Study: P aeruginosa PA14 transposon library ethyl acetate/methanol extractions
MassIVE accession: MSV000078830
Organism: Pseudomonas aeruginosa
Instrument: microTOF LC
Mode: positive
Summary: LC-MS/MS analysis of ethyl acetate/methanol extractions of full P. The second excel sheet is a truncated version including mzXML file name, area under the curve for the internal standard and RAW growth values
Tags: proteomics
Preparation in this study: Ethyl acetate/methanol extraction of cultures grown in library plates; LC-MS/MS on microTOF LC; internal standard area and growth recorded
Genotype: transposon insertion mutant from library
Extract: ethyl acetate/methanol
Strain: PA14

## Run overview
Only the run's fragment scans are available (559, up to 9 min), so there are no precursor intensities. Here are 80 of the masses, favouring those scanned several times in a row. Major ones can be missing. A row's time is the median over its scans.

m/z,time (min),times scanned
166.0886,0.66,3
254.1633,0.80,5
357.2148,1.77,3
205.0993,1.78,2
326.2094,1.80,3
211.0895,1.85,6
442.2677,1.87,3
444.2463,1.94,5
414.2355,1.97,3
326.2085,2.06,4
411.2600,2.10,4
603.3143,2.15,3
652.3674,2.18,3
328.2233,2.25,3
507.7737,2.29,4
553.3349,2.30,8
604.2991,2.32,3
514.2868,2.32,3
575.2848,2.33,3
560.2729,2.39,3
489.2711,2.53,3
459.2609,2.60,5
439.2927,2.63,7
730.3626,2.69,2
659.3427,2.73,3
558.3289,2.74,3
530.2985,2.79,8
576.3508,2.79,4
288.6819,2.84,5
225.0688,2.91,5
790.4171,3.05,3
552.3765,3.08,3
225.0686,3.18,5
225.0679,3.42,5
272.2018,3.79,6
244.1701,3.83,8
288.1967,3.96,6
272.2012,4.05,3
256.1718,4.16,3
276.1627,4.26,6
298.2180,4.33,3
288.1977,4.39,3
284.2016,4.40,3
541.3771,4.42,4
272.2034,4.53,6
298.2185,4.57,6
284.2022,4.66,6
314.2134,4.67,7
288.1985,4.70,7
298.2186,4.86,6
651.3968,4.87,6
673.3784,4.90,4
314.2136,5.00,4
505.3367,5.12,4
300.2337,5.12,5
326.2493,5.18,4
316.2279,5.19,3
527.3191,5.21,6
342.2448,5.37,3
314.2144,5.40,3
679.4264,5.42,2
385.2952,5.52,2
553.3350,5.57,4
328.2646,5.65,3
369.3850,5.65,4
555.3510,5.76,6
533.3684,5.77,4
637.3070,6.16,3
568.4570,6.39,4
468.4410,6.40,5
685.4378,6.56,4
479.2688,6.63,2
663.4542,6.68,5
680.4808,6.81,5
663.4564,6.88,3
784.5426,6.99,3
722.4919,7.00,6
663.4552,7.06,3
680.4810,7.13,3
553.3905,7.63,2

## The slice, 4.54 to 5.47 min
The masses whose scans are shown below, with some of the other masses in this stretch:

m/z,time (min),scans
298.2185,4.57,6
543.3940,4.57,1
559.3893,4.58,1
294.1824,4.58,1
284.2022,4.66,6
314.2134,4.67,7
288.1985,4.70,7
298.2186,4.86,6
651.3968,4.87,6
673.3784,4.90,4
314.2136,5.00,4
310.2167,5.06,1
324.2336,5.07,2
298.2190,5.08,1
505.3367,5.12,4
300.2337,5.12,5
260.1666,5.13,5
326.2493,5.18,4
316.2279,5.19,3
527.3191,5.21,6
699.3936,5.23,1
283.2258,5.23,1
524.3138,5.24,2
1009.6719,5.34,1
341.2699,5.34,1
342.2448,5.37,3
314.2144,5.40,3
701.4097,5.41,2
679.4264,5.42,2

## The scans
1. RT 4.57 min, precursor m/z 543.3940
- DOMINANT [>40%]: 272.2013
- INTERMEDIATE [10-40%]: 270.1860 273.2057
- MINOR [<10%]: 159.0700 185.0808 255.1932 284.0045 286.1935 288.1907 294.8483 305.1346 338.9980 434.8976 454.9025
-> Ion formula probably C36H51N2O2+.
Assigned peaks: 272.2013 C18H26NO+; 270.1860 C18H24NO+

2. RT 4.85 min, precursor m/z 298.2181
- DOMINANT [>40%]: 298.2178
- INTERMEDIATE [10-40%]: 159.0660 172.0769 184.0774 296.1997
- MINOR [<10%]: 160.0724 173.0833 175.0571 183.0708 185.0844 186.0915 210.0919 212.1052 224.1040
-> Ion formula probably C20H28NO+. A better scan would help confirm this.
Assigned peaks: 298.2178 C20H28NO+ (precursor); 212.1052 C14H14NO+ (C6H14 lost); 186.0915 C12H12NO+; 184.0774 C12H10NO+; 172.0769 C11H10NO+

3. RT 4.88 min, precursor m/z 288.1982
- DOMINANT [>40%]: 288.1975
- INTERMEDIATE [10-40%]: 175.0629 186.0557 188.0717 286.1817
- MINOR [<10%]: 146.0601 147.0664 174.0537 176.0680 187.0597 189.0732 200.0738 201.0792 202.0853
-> Reads as calcium adduct ion (CaC17H30N+).

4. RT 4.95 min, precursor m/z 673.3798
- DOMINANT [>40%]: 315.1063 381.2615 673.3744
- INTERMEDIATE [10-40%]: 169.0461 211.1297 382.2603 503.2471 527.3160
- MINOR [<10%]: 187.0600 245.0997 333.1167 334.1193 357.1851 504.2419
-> Tentatively Rha-Rha-C10-C10, CCCCCCCC(CC(=O)O)OC(=O)CC(CCCCCCC)OC1OC(C)C(O)C(O)C1OC1OC(C)C(O)C(O)C1O or a related isomer (C32H58O13, [M+Na]+). Likely class: Fatty Acyls.
Assigned peaks: 673.3744 C32H58NaO13+ (precursor); 527.3160 C26H48NaO9+; 211.1297 C10H20NaO3+; 187.0600 C8H11O5+; 169.0461 C6H10NaO4+

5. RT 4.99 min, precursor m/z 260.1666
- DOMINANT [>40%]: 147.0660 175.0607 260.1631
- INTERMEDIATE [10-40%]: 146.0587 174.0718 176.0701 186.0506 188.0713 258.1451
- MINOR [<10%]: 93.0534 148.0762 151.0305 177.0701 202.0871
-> [M+H]+ of C16H21NO2; best candidate, uncertain: 2-heptyl-3-hydroxy-4(1H)-Quinolone, CCCCCCCc1nc2ccccc2c(O)c1O.
Assigned peaks: 260.1631 C16H22NO2+ (precursor); 202.0871 C12H12NO2+ (C4H10 lost); 188.0713 C11H10NO2+ (C5H12 lost); 176.0701 C10H10NO2+ (C6H12 lost); 148.0762 C9H10NO+; 146.0587 C9H8NO+
Ranked candidates for C16H21NO2 [M+H]+: 2-heptyl-3-hydroxy-4(1H)-Quinolone, CCCCCCCc1nc2ccccc2c(O)c1O (65%); something else (35%)

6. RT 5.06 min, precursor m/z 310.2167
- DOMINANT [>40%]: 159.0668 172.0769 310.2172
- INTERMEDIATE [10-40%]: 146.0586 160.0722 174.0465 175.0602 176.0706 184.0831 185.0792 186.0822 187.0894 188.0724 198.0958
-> Ion formula probably C21H28NO+.

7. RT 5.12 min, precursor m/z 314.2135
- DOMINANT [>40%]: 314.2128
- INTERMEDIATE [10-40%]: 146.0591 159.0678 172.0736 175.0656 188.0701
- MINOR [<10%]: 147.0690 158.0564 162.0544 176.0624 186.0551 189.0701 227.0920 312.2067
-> Ion C20H28NO2+, likely [M+H]+ of C20H27NO2; structure open. Likely class: Quinolines and derivatives.
Assigned peaks: 188.0701 C11H10NO2+; 186.0551 C11H8NO2+; 172.0736 C11H10NO+; 162.0544 C9H8NO2+; 146.0591 C9H8NO+
Ranked candidates for C20H27NO2 [M+H]+: 1-hydroxy-2-[(Z)-undec-4-enyl]quinolin-4-one, CCCCCCC=CCCCc1cc(=O)c2ccccc2n1O (21%); CCCCCCC=CCCCc1[nH]c2ccccc2c(=O)c1O (in silico) (3%); something else (76%)

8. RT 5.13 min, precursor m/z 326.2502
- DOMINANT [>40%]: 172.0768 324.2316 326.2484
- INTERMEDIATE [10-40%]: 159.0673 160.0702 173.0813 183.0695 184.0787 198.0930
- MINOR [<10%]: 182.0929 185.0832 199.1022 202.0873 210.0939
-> Ion C22H32NO+, likely [M+H]+ of C22H31NO; structure open.

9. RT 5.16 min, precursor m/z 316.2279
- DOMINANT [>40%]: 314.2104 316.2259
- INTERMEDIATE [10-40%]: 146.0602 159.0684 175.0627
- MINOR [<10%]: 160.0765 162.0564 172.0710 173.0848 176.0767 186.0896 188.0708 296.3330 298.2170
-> Ion formula probably C20H30NO2+. Likely class: Quinolines and derivatives.
Assigned peaks: 316.2259 C20H30NO2+ (precursor); 298.2170 C20H28NO+ (H2O lost); 188.0708 C11H10NO2+; 186.0896 C12H12NO+; 162.0564 C9H8NO2+; 160.0765 C10H10NO+; 146.0602 C9H8NO+
Ranked candidates for C20H29NO2 [M+H]+: 1-hydroxy-2-undecylquinolin-4-one, CCCCCCCCCCCc1cc(=O)c2ccccc2n1O (40%); CCCCCCCCCCCC1=Nc2ccccc2C(=O)C1O (in silico) (3%); something else (57%)

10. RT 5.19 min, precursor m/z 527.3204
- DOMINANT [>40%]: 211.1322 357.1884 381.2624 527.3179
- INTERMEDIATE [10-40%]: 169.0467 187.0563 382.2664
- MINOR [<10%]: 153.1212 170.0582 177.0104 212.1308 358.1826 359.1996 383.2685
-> Likely Rha-C10-C10, CCCCCCCC(CC(=O)O)OC(=O)CC(CCCCCCC)OC1OC(C)C(O)C(O)C1O or a close isomer (C26H48O9, [M+Na]+). Likely class: Fatty Acyls.
Assigned peaks: 527.3179 C26H48NaO9+ (precursor); 169.0467 C6H10NaO4+

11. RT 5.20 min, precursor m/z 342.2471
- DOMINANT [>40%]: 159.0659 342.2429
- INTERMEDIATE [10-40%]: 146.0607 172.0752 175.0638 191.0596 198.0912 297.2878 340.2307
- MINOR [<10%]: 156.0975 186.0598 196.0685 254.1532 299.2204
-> Ion formula probably C22H32NO2+. A better scan would help confirm this.

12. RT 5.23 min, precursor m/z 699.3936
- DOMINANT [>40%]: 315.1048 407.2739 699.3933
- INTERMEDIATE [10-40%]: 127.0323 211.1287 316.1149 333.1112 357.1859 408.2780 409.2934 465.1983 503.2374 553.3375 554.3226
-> Ion C34H60NaO13+, likely [M+Na]+ of C34H60O13; structure open. A better scan would help confirm this.
Assigned peaks: 699.3933 C34H60NaO13+ (precursor); 407.2739 C22H40NaO5+; 211.1287 C10H20NaO3+
Ranked candidates for C34H60O13 [M+Na]+: CCCCCCCC=CC(CC(=O)O)OC(=O)CC(CCCCCCC)OC1OC(C)C(O)C(O)C1OC1OC(C)C(O)C(O)C1O (in silico) (10%); something else (90%)

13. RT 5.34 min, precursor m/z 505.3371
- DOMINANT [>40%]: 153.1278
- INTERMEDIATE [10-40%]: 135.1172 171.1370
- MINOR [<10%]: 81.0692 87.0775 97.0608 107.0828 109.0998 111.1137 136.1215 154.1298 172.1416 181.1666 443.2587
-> Likely Rha-C10-C10, CCCCCCCC(CC(=O)O)OC(=O)CC(CCCCCCC)OC1OC(C)C(O)C(O)C1O or a close isomer (C26H48O9, [M+H]+). Likely class: Fatty Acyls.
Assigned peaks: 171.1370 C10H19O2+; 153.1278 C10H17O+; 135.1172 C10H15+

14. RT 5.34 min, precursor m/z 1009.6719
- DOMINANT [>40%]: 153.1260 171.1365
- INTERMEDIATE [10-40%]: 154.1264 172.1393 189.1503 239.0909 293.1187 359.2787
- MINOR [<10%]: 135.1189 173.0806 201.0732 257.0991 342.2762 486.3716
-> Likely Rha-C10-C10, CCCCCCCC(CC(=O)O)OC(=O)CC(CCCCCCC)OC1OC(C)C(O)C(O)C1O or a close isomer (C26H48O9, [2M+H]+). Likely class: Fatty Acyls. This ion alone may not settle the call.
Assigned peaks: 359.2787 C20H39O5+; 293.1187 C19H17O3+; 239.0909 C12H15O5+; 189.1503 C10H21O3+; 173.0806 C8H13O4+; 171.1365 C10H19O2+; 153.1260 C10H17O+

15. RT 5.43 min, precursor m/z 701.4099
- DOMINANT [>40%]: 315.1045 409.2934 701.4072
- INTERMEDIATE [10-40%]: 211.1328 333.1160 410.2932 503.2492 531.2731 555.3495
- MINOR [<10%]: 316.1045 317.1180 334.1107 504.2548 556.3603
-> Tentatively CCCCCCCCCC(CC(=O)O)OC(=O)CC(CCCCCCC)OC1OC(C)C(O)C(O)C1OC1OC(C)C(O)C(O)C1O or a related isomer (C34H62O13, [M+Na]+). Likely class: Fatty Acyls.
Assigned peaks: 701.4072 C34H62NaO13+ (precursor); 555.3495 C28H52NaO9+; 531.2731 C24H44NaO11+
Ranked candidates for C34H62O13 [M+Na]+: CCCCCCCCCC(CC(=O)O)OC(=O)CC(CCCCCCC)OC1OC(C)C(O)C(O)C1OC1OC(C)C(O)C(O)C1O (38%); something else (62%)

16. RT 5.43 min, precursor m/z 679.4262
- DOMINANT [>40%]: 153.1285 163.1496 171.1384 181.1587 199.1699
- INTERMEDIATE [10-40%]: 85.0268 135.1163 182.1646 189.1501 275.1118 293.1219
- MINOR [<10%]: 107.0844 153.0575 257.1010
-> Appears at about the same time as scan 15, and together they fit one molecule, C34H62O13, as [M+Na]+ there and [M+H]+ here. Without that clue: Tentatively CCCCCCCCCC(CC(=O)OC(CCCCCCC)CC(=O)O)OC1OC(C)C(O)C(O)C1OC1OC(C)C(O)C(O)C1O or a related isomer (C34H62O13, [M+H]+). Likely class: Fatty Acyls.
Assigned peaks: 293.1219 C12H21O8+; 275.1118 C12H19O7+; 257.1010 C12H17O6+; 199.1699 C12H23O2+; 189.1501 C10H21O3+; 181.1587 C12H21O+; 171.1384 C10H19O2+; 163.1496 C12H19+; 153.1285 C10H17O+; 135.1163 C10H15+; 107.0844 C8H11+; 85.0268 C4H5O2+
Ranked candidates for C34H62O13 [M+H]+: CCCCCCCCCC(CC(=O)OC(CCCCCCC)CC(=O)O)OC1OC(C)C(O)C(O)C1OC1OC(C)C(O)C(O)C1O (18%); CCCCCCCCCC(CC(=O)O)OC(=O)CC(CCCCCCC)OC1OC(C)C(O)C(O)C1OC1OC(C)C(O)C(O)C1O (14%); something else (68%)

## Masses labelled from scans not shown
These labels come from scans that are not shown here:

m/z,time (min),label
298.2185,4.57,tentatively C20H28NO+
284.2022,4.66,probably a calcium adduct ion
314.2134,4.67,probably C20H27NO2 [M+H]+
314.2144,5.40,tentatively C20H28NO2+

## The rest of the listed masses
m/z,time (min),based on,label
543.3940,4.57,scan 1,tentatively C36H51N2O2+
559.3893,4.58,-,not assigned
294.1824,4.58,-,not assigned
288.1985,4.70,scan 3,probably a calcium adduct ion
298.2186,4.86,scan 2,tentatively C20H28NO+
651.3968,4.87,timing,probably [M+H]+ of the molecule that gives 673.3784 (tentatively Rha-Rha-C10-C10 or an isomer)
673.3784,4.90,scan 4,"tentatively Rha-Rha-C10-C10 or an isomer, C32H58O13 [M+Na]+"
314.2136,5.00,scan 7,probably C20H27NO2 [M+H]+
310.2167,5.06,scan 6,tentatively C21H28NO+
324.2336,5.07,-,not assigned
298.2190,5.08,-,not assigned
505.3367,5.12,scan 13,"likely Rha-C10-C10 or an isomer, C26H48O9 [M+H]+"
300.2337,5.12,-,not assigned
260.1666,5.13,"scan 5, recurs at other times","tentatively 2-heptyl-3-hydroxy-4(1H)-Quinolone, C16H21NO2 [M+H]+ (perhaps background, or a peak's tail)"
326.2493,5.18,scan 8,probably C22H31NO [M+H]+
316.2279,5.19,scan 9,tentatively C20H30NO2+
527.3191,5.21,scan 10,"likely Rha-C10-C10 or an isomer, C26H48O9 [M+Na]+"
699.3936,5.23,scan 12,probably C34H60O13 [M+Na]+
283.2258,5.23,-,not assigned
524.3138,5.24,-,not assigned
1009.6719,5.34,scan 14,"likely Rha-C10-C10 or an isomer, C26H48O9 [2M+H]+"
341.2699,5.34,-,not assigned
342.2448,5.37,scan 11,tentatively C22H32NO2+
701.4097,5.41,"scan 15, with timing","tentatively CCCCCCCCCC(CC(=O)O)OC(=O)CC(CCCCCCC)OC1OC(C)C(O)C(O)C1OC1OC(C)C(O)C(O)C1O or an isomer, C34H62O13 [M+Na]+, though it may just be [M+Na]+ of the molecule that gives 679.4264 (C34H62O13)"
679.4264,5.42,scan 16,"tentatively CCCCCCCCCC(CC(=O)OC(CCCCCCC)CC(=O)O)OC1OC(C)C(O)C(O)C1OC1OC(C)C(O)C(O)C1O or an isomer, C34H62O13 [M+H]+"

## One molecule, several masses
- At 4.90 min, 2 masses probably come from one molecule, tentatively Rha-Rha-C10-C10 or an isomer (C32H58O13): 673.3784 [M+Na]+ and 651.3968 [M+H]+.